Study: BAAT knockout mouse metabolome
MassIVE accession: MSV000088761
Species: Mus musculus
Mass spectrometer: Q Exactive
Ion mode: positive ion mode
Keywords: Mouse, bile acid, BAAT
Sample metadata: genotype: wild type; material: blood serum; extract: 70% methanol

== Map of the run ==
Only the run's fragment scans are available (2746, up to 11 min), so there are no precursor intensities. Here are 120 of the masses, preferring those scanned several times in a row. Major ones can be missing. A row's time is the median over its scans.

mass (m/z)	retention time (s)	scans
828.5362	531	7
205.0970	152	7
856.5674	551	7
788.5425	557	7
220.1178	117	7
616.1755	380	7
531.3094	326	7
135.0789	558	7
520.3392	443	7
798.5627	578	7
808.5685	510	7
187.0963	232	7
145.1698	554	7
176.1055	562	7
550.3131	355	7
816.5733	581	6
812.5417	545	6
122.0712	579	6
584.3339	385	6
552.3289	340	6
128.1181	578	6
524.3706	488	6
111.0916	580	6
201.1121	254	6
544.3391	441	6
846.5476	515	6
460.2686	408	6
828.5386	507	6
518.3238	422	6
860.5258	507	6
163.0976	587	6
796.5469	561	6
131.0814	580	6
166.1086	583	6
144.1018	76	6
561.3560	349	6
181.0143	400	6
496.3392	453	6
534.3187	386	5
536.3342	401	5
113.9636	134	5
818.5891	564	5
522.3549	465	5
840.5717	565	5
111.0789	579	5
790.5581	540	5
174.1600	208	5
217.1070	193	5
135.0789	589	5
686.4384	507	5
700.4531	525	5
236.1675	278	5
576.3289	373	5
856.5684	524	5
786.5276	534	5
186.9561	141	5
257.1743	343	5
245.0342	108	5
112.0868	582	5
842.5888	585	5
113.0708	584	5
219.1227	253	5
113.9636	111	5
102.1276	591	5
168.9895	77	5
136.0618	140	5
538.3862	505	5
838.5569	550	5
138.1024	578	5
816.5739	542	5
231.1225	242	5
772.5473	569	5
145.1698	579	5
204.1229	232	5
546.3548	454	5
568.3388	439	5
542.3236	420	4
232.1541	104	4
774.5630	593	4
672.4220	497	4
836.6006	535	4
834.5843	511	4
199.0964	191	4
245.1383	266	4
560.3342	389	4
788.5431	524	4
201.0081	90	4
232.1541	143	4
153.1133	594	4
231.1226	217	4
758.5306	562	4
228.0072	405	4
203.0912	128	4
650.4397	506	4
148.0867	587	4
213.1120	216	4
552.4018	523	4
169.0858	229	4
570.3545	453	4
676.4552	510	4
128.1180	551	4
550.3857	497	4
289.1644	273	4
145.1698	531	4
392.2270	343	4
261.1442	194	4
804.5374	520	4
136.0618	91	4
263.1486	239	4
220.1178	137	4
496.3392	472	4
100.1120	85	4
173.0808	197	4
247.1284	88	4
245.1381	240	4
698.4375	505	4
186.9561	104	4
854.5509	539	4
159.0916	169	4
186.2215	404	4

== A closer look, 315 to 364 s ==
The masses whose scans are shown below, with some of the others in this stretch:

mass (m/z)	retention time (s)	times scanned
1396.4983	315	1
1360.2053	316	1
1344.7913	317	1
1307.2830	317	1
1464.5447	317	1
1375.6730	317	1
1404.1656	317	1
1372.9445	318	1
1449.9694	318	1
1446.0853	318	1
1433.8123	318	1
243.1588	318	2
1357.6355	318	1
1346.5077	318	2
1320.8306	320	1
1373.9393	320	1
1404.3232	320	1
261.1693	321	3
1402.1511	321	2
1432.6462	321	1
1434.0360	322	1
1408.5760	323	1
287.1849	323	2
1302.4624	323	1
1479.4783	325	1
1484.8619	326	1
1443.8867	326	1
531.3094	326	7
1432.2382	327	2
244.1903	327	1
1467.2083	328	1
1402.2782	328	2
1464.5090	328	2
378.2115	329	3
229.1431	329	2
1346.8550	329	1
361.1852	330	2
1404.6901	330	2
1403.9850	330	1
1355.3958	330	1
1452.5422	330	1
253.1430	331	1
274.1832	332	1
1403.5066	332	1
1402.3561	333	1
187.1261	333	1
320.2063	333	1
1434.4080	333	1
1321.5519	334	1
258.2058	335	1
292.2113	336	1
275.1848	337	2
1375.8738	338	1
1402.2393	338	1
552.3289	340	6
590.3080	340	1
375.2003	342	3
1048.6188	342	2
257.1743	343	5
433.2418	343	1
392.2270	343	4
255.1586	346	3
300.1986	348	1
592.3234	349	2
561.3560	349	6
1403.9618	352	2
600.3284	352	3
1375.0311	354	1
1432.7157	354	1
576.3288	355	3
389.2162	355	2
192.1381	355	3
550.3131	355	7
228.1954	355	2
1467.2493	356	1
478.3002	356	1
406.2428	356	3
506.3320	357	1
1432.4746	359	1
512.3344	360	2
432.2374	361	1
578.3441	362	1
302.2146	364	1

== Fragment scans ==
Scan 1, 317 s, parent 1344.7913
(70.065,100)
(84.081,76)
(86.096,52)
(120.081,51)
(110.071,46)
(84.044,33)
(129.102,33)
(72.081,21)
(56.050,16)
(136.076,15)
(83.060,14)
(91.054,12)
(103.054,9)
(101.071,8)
Fragments with one fitting formula: 136.076 C8H10NO+, 129.102 C6H13N2O+, 120.081 C8H10N+, 110.071 C5H8N3+, 103.054 C8H7+, 101.071 C4H9N2O+, 91.054 C7H7+, 86.096 C5H12N+, 84.081 C5H10N+, 84.044 C4H6NO+, 83.060 C4H7N2+, 72.081 C4H10N+, 70.065 C4H8N+, 56.050 C3H6N+. Often a marker: 120.081 (phenylalanine immonium), 110.071 (histidine immonium), 86.096 (leucine or isoleucine immonium); isomers are possible.

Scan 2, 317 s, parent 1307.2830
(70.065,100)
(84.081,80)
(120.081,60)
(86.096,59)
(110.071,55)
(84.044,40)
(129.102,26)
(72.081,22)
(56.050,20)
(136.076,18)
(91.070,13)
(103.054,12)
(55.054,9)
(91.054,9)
Fragments with one fitting formula: 136.076 C8H10NO+, 129.102 C6H13N2O+, 120.081 C8H10N+, 110.071 C5H8N3+, 103.054 C8H7+, 91.054 C7H7+, 86.096 C5H12N+, 84.081 C5H10N+, 84.044 C4H6NO+, 72.081 C4H10N+, 70.065 C4H8N+, 56.050 C3H6N+, 55.054 C4H7+. Often a marker: 136.076 (tyrosine immonium), 120.081 (phenylalanine immonium), 110.071 (histidine immonium); isomers are possible.

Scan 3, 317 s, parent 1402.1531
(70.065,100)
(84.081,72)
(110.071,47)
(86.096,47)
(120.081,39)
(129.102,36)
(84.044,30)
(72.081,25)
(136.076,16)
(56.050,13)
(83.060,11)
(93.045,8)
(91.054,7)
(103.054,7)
Fragments with one fitting formula: 136.076 C8H10NO+, 129.102 C6H13N2O+, 120.081 C8H10N+, 110.071 C5H8N3+, 103.054 C8H7+, 93.045 C5H5N2+, 91.054 C7H7+, 86.096 C5H12N+, 84.081 C5H10N+, 84.044 C4H6NO+, 83.060 C4H7N2+, 72.081 C4H10N+, 70.065 C4H8N+, 56.050 C3H6N+. Often a marker: 136.076 (tyrosine immonium), 120.081 (phenylalanine immonium), 110.071 (histidine immonium); isomers are possible.

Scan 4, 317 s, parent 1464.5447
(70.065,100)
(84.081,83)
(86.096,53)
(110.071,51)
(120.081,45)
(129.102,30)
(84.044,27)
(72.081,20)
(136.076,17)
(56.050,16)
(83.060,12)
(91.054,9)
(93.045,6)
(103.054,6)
Fragments with one fitting formula: 136.076 C8H10NO+, 129.102 C6H13N2O+, 120.081 C8H10N+, 110.071 C5H8N3+, 103.054 C8H7+, 93.045 C5H5N2+, 91.054 C7H7+, 86.096 C5H12N+, 84.081 C5H10N+, 84.044 C4H6NO+, 83.060 C4H7N2+, 72.081 C4H10N+, 70.065 C4H8N+, 56.050 C3H6N+. Often a marker: 136.076 (tyrosine immonium), 120.081 (phenylalanine immonium), 110.071 (histidine immonium); isomers are possible.

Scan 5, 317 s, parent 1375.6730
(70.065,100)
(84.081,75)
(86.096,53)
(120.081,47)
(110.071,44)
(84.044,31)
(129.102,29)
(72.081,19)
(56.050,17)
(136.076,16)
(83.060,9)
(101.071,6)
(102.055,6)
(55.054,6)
Fragments with one fitting formula: 136.076 C8H10NO+, 129.102 C6H13N2O+, 120.081 C8H10N+, 110.071 C5H8N3+, 102.055 C4H8NO2+, 101.071 C4H9N2O+, 86.096 C5H12N+, 84.081 C5H10N+, 84.044 C4H6NO+, 83.060 C4H7N2+, 72.081 C4H10N+, 70.065 C4H8N+, 56.050 C3H6N+, 55.054 C4H7+. Often a marker: 136.076 (tyrosine immonium), 120.081 (phenylalanine immonium), 110.071 (histidine immonium); isomers are possible.

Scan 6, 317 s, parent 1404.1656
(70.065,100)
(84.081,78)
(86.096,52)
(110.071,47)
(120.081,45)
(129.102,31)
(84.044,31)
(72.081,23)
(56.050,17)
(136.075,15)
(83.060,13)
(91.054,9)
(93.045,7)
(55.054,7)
Fragments with one fitting formula: 136.075 C8H10NO+, 129.102 C6H13N2O+, 120.081 C8H10N+, 110.071 C5H8N3+, 93.045 C5H5N2+, 91.054 C7H7+, 86.096 C5H12N+, 84.081 C5H10N+, 84.044 C4H6NO+, 83.060 C4H7N2+, 72.081 C4H10N+, 70.065 C4H8N+, 56.050 C3H6N+, 55.054 C4H7+. Often a marker: 136.075 (tyrosine immonium), 120.081 (phenylalanine immonium), 110.071 (histidine immonium); isomers are possible.

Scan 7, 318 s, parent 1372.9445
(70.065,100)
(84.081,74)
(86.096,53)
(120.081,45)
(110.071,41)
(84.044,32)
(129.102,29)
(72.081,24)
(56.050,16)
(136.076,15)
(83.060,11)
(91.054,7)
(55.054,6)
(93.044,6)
Fragments with one fitting formula: 136.076 C8H10NO+, 129.102 C6H13N2O+, 120.081 C8H10N+, 110.071 C5H8N3+, 93.044 C5H5N2+, 91.054 C7H7+, 86.096 C5H12N+, 84.081 C5H10N+, 84.044 C4H6NO+, 83.060 C4H7N2+, 72.081 C4H10N+, 70.065 C4H8N+, 56.050 C3H6N+, 55.054 C4H7+. Often a marker: 136.076 (tyrosine immonium), 120.081 (phenylalanine immonium), 110.071 (histidine immonium); isomers are possible.

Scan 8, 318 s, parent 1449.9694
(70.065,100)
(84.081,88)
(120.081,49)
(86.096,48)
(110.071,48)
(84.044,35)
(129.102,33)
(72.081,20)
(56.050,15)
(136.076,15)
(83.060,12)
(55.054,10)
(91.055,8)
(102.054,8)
Fragments with one fitting formula: 136.076 C8H10NO+, 129.102 C6H13N2O+, 120.081 C8H10N+, 110.071 C5H8N3+, 102.054 C4H8NO2+, 91.055 C7H7+, 86.096 C5H12N+, 84.081 C5H10N+, 84.044 C4H6NO+, 83.060 C4H7N2+, 72.081 C4H10N+, 70.065 C4H8N+, 56.050 C3H6N+, 55.054 C4H7+. Often a marker: 120.081 (phenylalanine immonium), 110.071 (histidine immonium), 84.081 (lysine or pipecolate immonium); isomers are possible.

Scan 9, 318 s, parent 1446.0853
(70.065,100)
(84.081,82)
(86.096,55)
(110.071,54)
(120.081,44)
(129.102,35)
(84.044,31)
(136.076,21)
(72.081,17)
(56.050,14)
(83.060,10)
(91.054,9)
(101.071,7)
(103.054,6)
Fragments with one fitting formula: 136.076 C8H10NO+, 129.102 C6H13N2O+, 120.081 C8H10N+, 110.071 C5H8N3+, 103.054 C8H7+, 101.071 C4H9N2O+, 91.054 C7H7+, 86.096 C5H12N+, 84.081 C5H10N+, 84.044 C4H6NO+, 83.060 C4H7N2+, 72.081 C4H10N+, 70.065 C4H8N+, 56.050 C3H6N+. Often a marker: 136.076 (tyrosine immonium), 120.081 (phenylalanine immonium), 110.071 (histidine immonium); isomers are possible.

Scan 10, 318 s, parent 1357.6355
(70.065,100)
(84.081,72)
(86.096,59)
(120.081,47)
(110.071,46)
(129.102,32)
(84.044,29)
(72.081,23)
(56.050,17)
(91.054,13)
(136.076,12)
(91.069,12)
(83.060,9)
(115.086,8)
Fragments with one fitting formula: 136.076 C8H10NO+, 129.102 C6H13N2O+, 120.081 C8H10N+, 115.086 C5H11N2O+, 110.071 C5H8N3+, 91.054 C7H7+, 86.096 C5H12N+, 84.081 C5H10N+, 84.044 C4H6NO+, 83.060 C4H7N2+, 72.081 C4H10N+, 70.065 C4H8N+, 56.050 C3H6N+. Often a marker: 120.081 (phenylalanine immonium), 110.071 (histidine immonium), 86.096 (leucine or isoleucine immonium); isomers are possible.

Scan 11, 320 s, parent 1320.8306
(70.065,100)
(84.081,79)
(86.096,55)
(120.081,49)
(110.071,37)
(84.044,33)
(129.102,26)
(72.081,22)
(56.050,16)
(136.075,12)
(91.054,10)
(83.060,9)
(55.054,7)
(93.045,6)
Fragments with one fitting formula: 136.075 C8H10NO+, 129.102 C6H13N2O+, 120.081 C8H10N+, 110.071 C5H8N3+, 93.045 C5H5N2+, 91.054 C7H7+, 86.096 C5H12N+, 84.081 C5H10N+, 84.044 C4H6NO+, 83.060 C4H7N2+, 72.081 C4H10N+, 70.065 C4H8N+, 56.050 C3H6N+, 55.054 C4H7+. Often a marker: 120.081 (phenylalanine immonium), 110.071 (histidine immonium), 86.096 (leucine or isoleucine immonium); isomers are possible.

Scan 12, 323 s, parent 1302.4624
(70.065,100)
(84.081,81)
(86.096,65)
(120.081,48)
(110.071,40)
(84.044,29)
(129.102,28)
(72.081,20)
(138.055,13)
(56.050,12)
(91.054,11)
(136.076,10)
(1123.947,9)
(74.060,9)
Fragments with one fitting formula: 138.055 C7H8NO2+, 136.076 C8H10NO+, 129.102 C6H13N2O+, 120.081 C8H10N+, 110.071 C5H8N3+, 91.054 C7H7+, 86.096 C5H12N+, 84.081 C5H10N+, 84.044 C4H6NO+, 74.060 C3H8NO+, 72.081 C4H10N+, 70.065 C4H8N+, 56.050 C3H6N+. Often a marker: 120.081 (phenylalanine immonium), 110.071 (histidine immonium), 86.096 (leucine or isoleucine immonium); isomers are possible.

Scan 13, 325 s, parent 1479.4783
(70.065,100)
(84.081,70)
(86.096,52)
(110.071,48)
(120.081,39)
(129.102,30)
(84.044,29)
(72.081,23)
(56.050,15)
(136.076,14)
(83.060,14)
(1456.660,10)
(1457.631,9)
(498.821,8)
Fragments with one fitting formula: 129.102 C6H13N2O+, 120.081 C8H10N+, 110.071 C5H8N3+, 86.096 C5H12N+, 84.081 C5H10N+, 84.044 C4H6NO+, 83.060 C4H7N2+, 72.081 C4H10N+, 70.065 C4H8N+, 56.050 C3H6N+. Often a marker: 120.081 (phenylalanine immonium), 110.071 (histidine immonium), 86.096 (leucine or isoleucine immonium); isomers are possible.

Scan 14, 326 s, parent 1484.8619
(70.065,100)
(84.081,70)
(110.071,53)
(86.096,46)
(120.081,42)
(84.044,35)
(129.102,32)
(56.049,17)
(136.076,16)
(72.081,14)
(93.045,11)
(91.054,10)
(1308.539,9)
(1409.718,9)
Fragments with one fitting formula: 136.076 C8H10NO+, 129.102 C6H13N2O+, 120.081 C8H10N+, 110.071 C5H8N3+, 93.045 C5H5N2+, 91.054 C7H7+, 86.096 C5H12N+, 84.081 C5H10N+, 84.044 C4H6NO+, 72.081 C4H10N+, 70.065 C4H8N+, 56.049 C3H6N+. Often a marker: 136.076 (tyrosine immonium), 120.081 (phenylalanine immonium), 110.071 (histidine immonium); isomers are possible.

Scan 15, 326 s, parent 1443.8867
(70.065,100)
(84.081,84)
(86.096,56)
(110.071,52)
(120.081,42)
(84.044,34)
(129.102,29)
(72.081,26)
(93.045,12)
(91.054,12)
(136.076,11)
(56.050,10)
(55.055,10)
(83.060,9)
Fragments with one fitting formula: 136.076 C8H10NO+, 129.102 C6H13N2O+, 120.081 C8H10N+, 110.071 C5H8N3+, 93.045 C5H5N2+, 91.054 C7H7+, 86.096 C5H12N+, 84.081 C5H10N+, 84.044 C4H6NO+, 83.060 C4H7N2+, 72.081 C4H10N+, 70.065 C4H8N+, 56.050 C3H6N+, 55.055 C4H7+. Often a marker: 120.081 (phenylalanine immonium), 110.071 (histidine immonium), 86.096 (leucine or isoleucine immonium); isomers are possible.

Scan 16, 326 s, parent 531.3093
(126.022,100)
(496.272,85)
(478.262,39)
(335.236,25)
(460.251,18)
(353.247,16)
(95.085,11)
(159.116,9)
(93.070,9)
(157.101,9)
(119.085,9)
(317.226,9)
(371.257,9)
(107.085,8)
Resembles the [M+NH4]+ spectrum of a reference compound (CC(CCC(=O)O)C1CCC2C3C(O)CC4CC(NCCS(=O)(=O)O)CCC4(C)C3CC(O)C12C, m/z 533.3255); the precursor differs by -H2. Formula C26H43NO7S, [M+NH4]+. Suggests two fewer hydrogens (one more ring or double bond). The link is tentative.
Fragment ions: 93.070 C7H9+; 95.085 C7H11+; 107.085 C8H11+; 119.085 C9H11+; 126.022 C2H8NO3S+; 157.101 C12H13+; 159.116 C12H15+; 460.251 C26H38NO4S+; 478.262 C26H40NO5S+; 496.272 C26H42NO6S+

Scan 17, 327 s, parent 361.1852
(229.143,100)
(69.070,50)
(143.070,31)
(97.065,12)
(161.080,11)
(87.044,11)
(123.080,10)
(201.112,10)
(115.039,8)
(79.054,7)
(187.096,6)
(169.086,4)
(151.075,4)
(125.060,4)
Ion formula probably C17H29O8+. Confidence 0.77.
Fragment ions: 69.070 C5H9+; 79.054 C6H7+; 87.044 C4H7O2+; 97.065 C6H9O+; 115.039 C5H7O3+; 123.080 C8H11O+; 143.070 C7H11O3+; 151.075 C9H11O2+; 161.080 C7H13O4+; 169.086 C9H13O3+; 187.096 C9H15O4+; 201.112 C10H17O4+; 229.143 C12H21O4+

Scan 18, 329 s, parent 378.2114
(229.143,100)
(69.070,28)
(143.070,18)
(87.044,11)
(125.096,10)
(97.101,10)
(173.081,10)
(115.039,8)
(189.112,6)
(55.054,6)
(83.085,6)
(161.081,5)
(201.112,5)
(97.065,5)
C17H32NO8+; most likely C17H28O8 as [M+NH4]+. No structure assigned. Confidence 0.91. Likely class: Carboxylic acids and derivatives.
Chance of each structure for C17H28O8 [M+NH4]+: CC(C)(COC(=O)CCCCCC(=O)O)COC(=O)CCCC(=O)O (in silico): 0.15; not listed: 0.85
Fragment ions: 55.054 C4H7+; 69.070 C5H9+; 83.085 C6H11+; 87.044 C4H7O2+; 97.065 C6H9O+; 97.101 C7H13+; 115.039 C5H7O3+; 125.096 C8H13O+; 143.070 C7H11O3+; 161.081 C7H13O4+; 173.081 C8H13O4+; 189.112 C9H17O4+; 201.112 C10H17O4+; 229.143 C12H21O4+

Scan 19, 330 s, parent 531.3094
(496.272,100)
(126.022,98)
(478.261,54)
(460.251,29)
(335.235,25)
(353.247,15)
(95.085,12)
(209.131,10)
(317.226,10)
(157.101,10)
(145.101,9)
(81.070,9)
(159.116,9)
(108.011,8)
Level 3: related to the [M+NH4]+ ion of a known compound, CC(CCC(=O)O)C1CCC2C3C(O)CC4CC(NCCS(=O)(=O)O)CCC4(C)C3CCC12C, with +O -H2 (+13.9793 Da). So [M+NH4]+ of C26H43NO7S. Reads as CH2 oxidized to a carbonyl. The formula is firmer than the structure.
Fragment ions: 81.070 C6H9+; 95.085 C7H11+; 108.011 C2H6NO2S+; 126.022 C2H8NO3S+; 145.101 C11H13+; 159.116 C12H15+; 460.251 C26H38NO4S+; 478.261 C26H40NO5S+; 496.272 C26H42NO6S+

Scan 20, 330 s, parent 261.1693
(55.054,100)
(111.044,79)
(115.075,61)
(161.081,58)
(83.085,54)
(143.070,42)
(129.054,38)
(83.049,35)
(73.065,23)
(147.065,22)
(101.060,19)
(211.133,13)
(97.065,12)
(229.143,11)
C13H25O5+; most likely C13H24O5 as [M+H]+. No structure assigned. Confidence 1.00.
Chance of each structure for C13H24O5 [M+H]+: 6-O-(6-hydroxyhexyl) 1-O-methyl hexanedioate, COC(=O)CCCCC(=O)OCCCCCCO: 0.45; O=C(O)CCCCCC(=O)OCCCCCCO (in silico): 0.06; not listed: 0.49
Fragment ions: 55.054 C4H7+; 73.065 C4H9O+; 83.049 C5H7O+; 83.085 C6H11+; 97.065 C6H9O+; 101.060 C5H9O2+; 111.044 C6H7O2+; 115.075 C6H11O2+; 129.054 C6H9O3+; 143.070 C7H11O3+; 147.065 C6H11O4+; 161.081 C7H13O4+; 211.133 C12H19O3+; 229.143 C12H21O4+

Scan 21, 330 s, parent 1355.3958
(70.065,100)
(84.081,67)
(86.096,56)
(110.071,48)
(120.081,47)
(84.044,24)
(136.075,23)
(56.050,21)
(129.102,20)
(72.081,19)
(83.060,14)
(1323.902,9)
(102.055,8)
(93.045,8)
Fragments with one fitting formula: 136.075 C8H10NO+, 129.102 C6H13N2O+, 120.081 C8H10N+, 110.071 C5H8N3+, 102.055 C4H8NO2+, 93.045 C5H5N2+, 86.096 C5H12N+, 84.081 C5H10N+, 84.044 C4H6NO+, 83.060 C4H7N2+, 72.081 C4H10N+, 70.065 C4H8N+, 56.050 C3H6N+. Often a marker: 136.075 (tyrosine immonium), 120.081 (phenylalanine immonium), 110.071 (histidine immonium); isomers are possible.

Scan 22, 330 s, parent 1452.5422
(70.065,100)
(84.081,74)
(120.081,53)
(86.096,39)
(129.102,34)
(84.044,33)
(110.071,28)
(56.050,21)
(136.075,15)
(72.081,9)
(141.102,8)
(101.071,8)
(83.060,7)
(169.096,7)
Fragments with one fitting formula: 141.102 C7H13N2O+, 136.075 C8H10NO+, 129.102 C6H13N2O+, 120.081 C8H10N+, 110.071 C5H8N3+, 101.071 C4H9N2O+, 86.096 C5H12N+, 84.081 C5H10N+, 84.044 C4H6NO+, 83.060 C4H7N2+, 72.081 C4H10N+, 70.065 C4H8N+, 56.050 C3H6N+. Often a marker: 136.075 (tyrosine immonium), 120.081 (phenylalanine immonium), 110.071 (histidine immonium); isomers are possible.

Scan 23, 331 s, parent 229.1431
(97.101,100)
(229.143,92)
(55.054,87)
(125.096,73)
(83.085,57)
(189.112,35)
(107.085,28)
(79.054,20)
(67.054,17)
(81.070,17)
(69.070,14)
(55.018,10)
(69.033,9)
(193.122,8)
Ion formula C12H21O4+; adduct and structure open. Confidence 0.99.
Fragment ions: 55.018 C3H3O+; 55.054 C4H7+; 67.054 C5H7+; 69.033 C4H5O+; 69.070 C5H9+; 79.054 C6H7+; 81.070 C6H9+; 83.085 C6H11+; 97.101 C7H13+; 107.085 C8H11+; 125.096 C8H13O+; 189.112 C9H17O4+; 193.122 C12H17O2+; 229.143 C12H21O4+ (precursor)

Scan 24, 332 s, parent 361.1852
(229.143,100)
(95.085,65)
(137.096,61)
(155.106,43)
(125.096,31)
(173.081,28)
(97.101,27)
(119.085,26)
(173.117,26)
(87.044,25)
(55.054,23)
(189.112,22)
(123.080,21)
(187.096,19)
Elutes with scan 18, and together they fit one molecule, C17H28O8, as [M+NH4]+ there and [M+H]+ here. The ion is then C17H29O8+.
Fragment ions: 55.054 C4H7+; 87.044 C4H7O2+; 95.085 C7H11+; 97.101 C7H13+; 119.085 C9H11+; 123.080 C8H11O+; 125.096 C8H13O+; 137.096 C9H13O+; 155.106 C9H15O2+; 173.081 C8H13O4+; 173.117 C9H17O3+; 187.096 C9H15O4+; 189.112 C9H17O4+; 229.143 C12H21O4+

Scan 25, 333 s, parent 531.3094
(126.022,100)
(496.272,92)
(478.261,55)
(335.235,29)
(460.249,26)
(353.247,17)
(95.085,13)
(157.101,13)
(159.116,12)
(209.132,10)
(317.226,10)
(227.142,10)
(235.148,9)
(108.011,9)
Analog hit: a known compound | CC(CCC(=O)O)C1CCC2C3C(O)CC4CC(NCCS(=O)(=O)O)CCC4(C)C3CC(O)C12C | [M+NH4]+ | delta -2.0157 | -H2. Likely C26H43NO7S, observed as [M+NH4]+. Reads as two fewer hydrogens (one more ring or double bond). The scaffold is a hypothesis.
Fragment ions: 95.085 C7H11+; 108.011 C2H6NO2S+; 126.022 C2H8NO3S+; 157.101 C12H13+; 159.116 C12H15+; 227.142 C16H19O+; 460.249 C23H40O7S+•; 478.261 C26H40NO5S+; 496.272 C26H42NO6S+

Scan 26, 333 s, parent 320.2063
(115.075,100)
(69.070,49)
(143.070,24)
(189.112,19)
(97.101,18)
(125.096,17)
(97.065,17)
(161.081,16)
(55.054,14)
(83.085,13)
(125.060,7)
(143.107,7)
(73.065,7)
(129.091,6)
Ion formula C15H30NO6+; adduct and structure open. Confidence 1.00.
Fragment ions: 55.054 C4H7+; 69.070 C5H9+; 73.065 C4H9O+; 83.085 C6H11+; 97.065 C6H9O+; 97.101 C7H13+; 115.075 C6H11O2+; 125.060 C7H9O2+; 125.096 C8H13O+; 129.091 C7H13O2+; 143.070 C7H11O3+; 143.107 C8H15O2+; 161.081 C7H13O4+; 189.112 C9H17O4+

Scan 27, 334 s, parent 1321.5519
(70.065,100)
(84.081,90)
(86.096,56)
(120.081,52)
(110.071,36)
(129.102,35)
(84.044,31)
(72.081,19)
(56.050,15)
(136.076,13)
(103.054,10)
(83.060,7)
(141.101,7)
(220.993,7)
Fragments with one fitting formula: 136.076 C8H10NO+, 129.102 C6H13N2O+, 120.081 C8H10N+, 110.071 C5H8N3+, 103.054 C8H7+, 86.096 C5H12N+, 84.081 C5H10N+, 84.044 C4H6NO+, 83.060 C4H7N2+, 72.081 C4H10N+, 70.065 C4H8N+, 56.050 C3H6N+. Often a marker: 120.081 (phenylalanine immonium), 110.071 (histidine immonium), 86.096 (leucine or isoleucine immonium); isomers are possible.

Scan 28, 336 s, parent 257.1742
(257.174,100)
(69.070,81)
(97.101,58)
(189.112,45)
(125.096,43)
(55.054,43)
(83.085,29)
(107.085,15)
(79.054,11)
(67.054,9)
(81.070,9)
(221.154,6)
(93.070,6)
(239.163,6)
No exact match. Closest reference: Azelaic acid, O=C(O)CCCCCCCC(=O)O ([M+H]+ 189.1121), shifted by +68.0626 (+C5H8). So [M+H]+ of C14H24O4. The formula is firmer than the structure.
Fragment ions: 55.054 C4H7+; 67.054 C5H7+; 69.070 C5H9+; 79.054 C6H7+; 81.070 C6H9+; 83.085 C6H11+; 93.070 C7H9+; 97.101 C7H13+; 107.085 C8H11+; 125.096 C8H13O+; 189.112 C9H17O4+; 221.154 C14H21O2+; 239.163 C14H23O3+; 257.174 C14H25O4+ (precursor)

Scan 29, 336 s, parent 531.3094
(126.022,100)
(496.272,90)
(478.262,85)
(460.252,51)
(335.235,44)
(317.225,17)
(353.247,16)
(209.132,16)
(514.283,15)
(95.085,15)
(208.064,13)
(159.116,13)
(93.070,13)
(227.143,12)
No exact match. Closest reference: a known compound, CC(CCC(=O)O)C1CCC2C3C(O)CC4CC(NCCS(=O)(=O)O)CCC4(C)C3CC(O)C12C ([M+NH4]+ 533.3255), shifted by -2.0157 (-H2). Likely C26H43NO7S, observed as [M+NH4]+. Most simply two fewer hydrogens (one more ring or double bond), position undetermined. The link is tentative.
Fragment ions: 93.070 C7H9+; 95.085 C7H11+; 126.022 C2H8NO3S+; 159.116 C12H15+; 227.143 C16H19O+; 460.252 C26H38NO4S+; 478.262 C26H40NO5S+; 496.272 C26H42NO6S+; 514.283 C26H44NO7S+

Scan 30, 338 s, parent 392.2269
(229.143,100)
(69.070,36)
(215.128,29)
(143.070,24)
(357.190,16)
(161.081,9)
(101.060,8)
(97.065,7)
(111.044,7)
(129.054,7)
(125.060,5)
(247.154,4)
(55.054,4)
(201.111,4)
C18H34NO8+; most likely C18H30O8 as [M+NH4]+. No structure assigned. Confidence 1.00. Likely class: Carboxylic acids and derivatives.
Fragment ions: 55.054 C4H7+; 69.070 C5H9+; 97.065 C6H9O+; 101.060 C5H9O2+; 111.044 C6H7O2+; 125.060 C7H9O2+; 129.054 C6H9O3+; 143.070 C7H11O3+; 161.081 C7H13O4+; 215.128 C11H19O4+; 229.143 C12H21O4+; 247.154 C12H23O5+; 357.190 C18H29O7+

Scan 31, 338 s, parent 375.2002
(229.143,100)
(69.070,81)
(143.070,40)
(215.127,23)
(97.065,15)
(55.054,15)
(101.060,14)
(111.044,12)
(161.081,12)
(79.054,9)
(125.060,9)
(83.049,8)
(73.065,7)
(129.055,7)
Ion formula C18H31O8+; adduct and structure open. Confidence 0.99. Likely class: Carboxylic acids and derivatives.
Fragment ions: 55.054 C4H7+; 69.070 C5H9+; 73.065 C4H9O+; 79.054 C6H7+; 83.049 C5H7O+; 97.065 C6H9O+; 101.060 C5H9O2+; 111.044 C6H7O2+; 125.060 C7H9O2+; 129.055 C6H9O3+; 143.070 C7H11O3+; 161.081 C7H13O4+; 215.127 C11H19O4+; 229.143 C12H21O4+

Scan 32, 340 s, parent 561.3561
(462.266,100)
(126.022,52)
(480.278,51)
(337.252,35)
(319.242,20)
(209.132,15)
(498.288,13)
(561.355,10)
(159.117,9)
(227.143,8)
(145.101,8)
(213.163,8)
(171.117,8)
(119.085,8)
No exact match. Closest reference: Taurocholic acid, CC(CCC(=O)NCCS(=O)(=O)O)C1CCC2C3C(O)CC4CC(O)CCC4(C)C3CC(O)C12C ([M+NH4]+ 533.3255), shifted by +28.0313 (+C2H4). Ion C28H53N2O7S+, neutral C28H49NO7S. The scaffold is a hypothesis.
Fragment ions: 119.085 C9H11+; 126.022 C2H8NO3S+; 145.101 C11H13+; 159.117 C12H15+; 171.117 C13H15+; 213.163 C16H21+; 227.143 C16H19O+; 319.242 C16H35N2O2S+; 337.252 C16H37N2O3S+; 462.266 C26H40NO4S+; 480.278 C26H42NO5S+; 498.288 C26H44NO6S+; 561.355 C28H53N2O7S+ (precursor)

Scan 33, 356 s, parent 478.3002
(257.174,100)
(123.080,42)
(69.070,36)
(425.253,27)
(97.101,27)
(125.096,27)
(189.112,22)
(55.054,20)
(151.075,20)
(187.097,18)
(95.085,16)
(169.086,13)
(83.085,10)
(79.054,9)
C23H44NO9+; most likely C23H40O9 as [M+NH4]+. No structure assigned. Confidence 0.98.
Fragment ions: 55.054 C4H7+; 69.070 C5H9+; 79.054 C6H7+; 83.085 C6H11+; 95.085 C7H11+; 97.101 C7H13+; 123.080 C8H11O+; 125.096 C8H13O+; 151.075 C9H11O2+; 169.086 C9H13O3+; 187.097 C9H15O4+; 189.112 C9H17O4+; 257.174 C14H25O4+; 425.253 C23H37O7+

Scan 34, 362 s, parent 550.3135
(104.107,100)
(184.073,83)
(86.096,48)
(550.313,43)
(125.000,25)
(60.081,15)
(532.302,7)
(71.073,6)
Ion formula C26H49NO9P+; adduct and structure open. Confidence 0.93. Likely class: Glycerophospholipids.
Fragment ions: 60.081 C3H10N+; 86.096 C5H12N+; 104.107 C5H14NO+; 125.000 C2H6O4P+; 184.073 C5H15NO4P+; 532.302 C26H47NO8P+; 550.313 C26H49NO9P+ (precursor)

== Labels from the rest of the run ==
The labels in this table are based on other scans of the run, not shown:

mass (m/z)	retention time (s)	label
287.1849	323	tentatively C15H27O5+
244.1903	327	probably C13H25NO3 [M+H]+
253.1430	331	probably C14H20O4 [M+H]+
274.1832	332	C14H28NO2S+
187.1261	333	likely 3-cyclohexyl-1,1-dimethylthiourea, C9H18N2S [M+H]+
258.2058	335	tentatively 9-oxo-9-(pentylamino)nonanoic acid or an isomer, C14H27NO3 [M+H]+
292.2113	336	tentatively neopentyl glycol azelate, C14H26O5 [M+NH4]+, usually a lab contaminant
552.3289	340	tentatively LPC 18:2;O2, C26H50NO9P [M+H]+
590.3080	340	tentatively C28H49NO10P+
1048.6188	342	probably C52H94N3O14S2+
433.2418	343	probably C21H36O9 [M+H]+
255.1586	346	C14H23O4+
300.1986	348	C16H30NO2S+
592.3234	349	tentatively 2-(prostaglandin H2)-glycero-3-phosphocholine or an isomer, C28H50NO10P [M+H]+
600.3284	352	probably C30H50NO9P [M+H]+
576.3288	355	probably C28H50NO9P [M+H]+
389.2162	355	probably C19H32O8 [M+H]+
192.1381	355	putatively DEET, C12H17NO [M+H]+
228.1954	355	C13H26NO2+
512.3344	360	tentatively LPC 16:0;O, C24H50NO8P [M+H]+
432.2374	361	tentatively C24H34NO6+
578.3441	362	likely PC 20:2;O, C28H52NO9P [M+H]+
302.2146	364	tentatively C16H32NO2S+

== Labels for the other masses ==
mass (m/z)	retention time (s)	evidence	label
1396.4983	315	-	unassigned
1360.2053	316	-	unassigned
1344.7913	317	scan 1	unassigned
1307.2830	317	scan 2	unassigned
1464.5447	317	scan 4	unassigned
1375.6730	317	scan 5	unassigned
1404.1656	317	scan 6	unassigned
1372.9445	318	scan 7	unassigned
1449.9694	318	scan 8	unassigned
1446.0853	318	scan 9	unassigned
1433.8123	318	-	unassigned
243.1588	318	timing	probably [M+H-H2O]+ of the molecule that gives 261.1693 (C13H24O5)
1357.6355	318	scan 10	unassigned
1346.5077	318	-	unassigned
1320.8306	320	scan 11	unassigned
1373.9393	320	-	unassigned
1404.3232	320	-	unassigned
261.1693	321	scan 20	probably C13H24O5 [M+H]+
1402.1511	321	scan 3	unassigned
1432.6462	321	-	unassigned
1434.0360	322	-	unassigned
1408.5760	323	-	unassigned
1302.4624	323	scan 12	unassigned
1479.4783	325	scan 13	unassigned
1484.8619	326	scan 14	unassigned
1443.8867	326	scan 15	unassigned
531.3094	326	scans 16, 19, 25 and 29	probably C26H43NO7S [M+NH4]+
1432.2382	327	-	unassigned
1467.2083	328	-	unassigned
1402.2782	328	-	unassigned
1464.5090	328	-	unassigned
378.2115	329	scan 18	probably C17H28O8 [M+NH4]+
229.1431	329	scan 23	C12H21O4+
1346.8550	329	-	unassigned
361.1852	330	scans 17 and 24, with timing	probably [M+H]+ of the molecule that gives 378.2115 (C17H28O8)
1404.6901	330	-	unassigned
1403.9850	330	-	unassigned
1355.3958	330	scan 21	unassigned
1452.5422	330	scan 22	unassigned
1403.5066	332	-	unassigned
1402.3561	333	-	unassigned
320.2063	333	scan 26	C15H30NO6+
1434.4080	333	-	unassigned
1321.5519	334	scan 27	unassigned
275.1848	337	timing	probably [M+H]+ of the molecule that gives 292.2113 (tentatively neopentyl glycol azelate), usually a lab contaminant
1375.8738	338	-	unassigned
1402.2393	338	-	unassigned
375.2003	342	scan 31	C18H31O8+
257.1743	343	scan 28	probably C14H24O4 [M+H]+
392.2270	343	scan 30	probably C18H30O8 [M+NH4]+
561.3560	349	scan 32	probably C28H49NO7S [M+NH4]+
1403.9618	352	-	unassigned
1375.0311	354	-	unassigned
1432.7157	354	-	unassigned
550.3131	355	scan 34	C26H49NO9P+
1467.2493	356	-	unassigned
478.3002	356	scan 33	probably C23H40O9 [M+NH4]+
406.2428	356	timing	probably [M+NH4]+ of the molecule that gives 389.2162 (C19H32O8)
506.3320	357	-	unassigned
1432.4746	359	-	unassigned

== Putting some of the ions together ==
- At 321 s, 2 masses probably come from one molecule, C13H24O5: 261.1693 [M+H]+ and 243.1588 [M+H-H2O]+.
- At 329 s, 2 masses probably come from one molecule, C17H28O8: 378.2115 [M+NH4]+ and 361.1852 [M+H]+.
- At 336 s, 2 masses probably come from one molecule, tentatively neopentyl glycol azelate (C14H26O5), usually a lab contaminant: 292.2113 [M+NH4]+ and 275.1848 [M+H]+.
- At 355 s, 2 masses probably come from one molecule, C19H32O8: 389.2162 [M+H]+ and 406.2428 [M+NH4]+.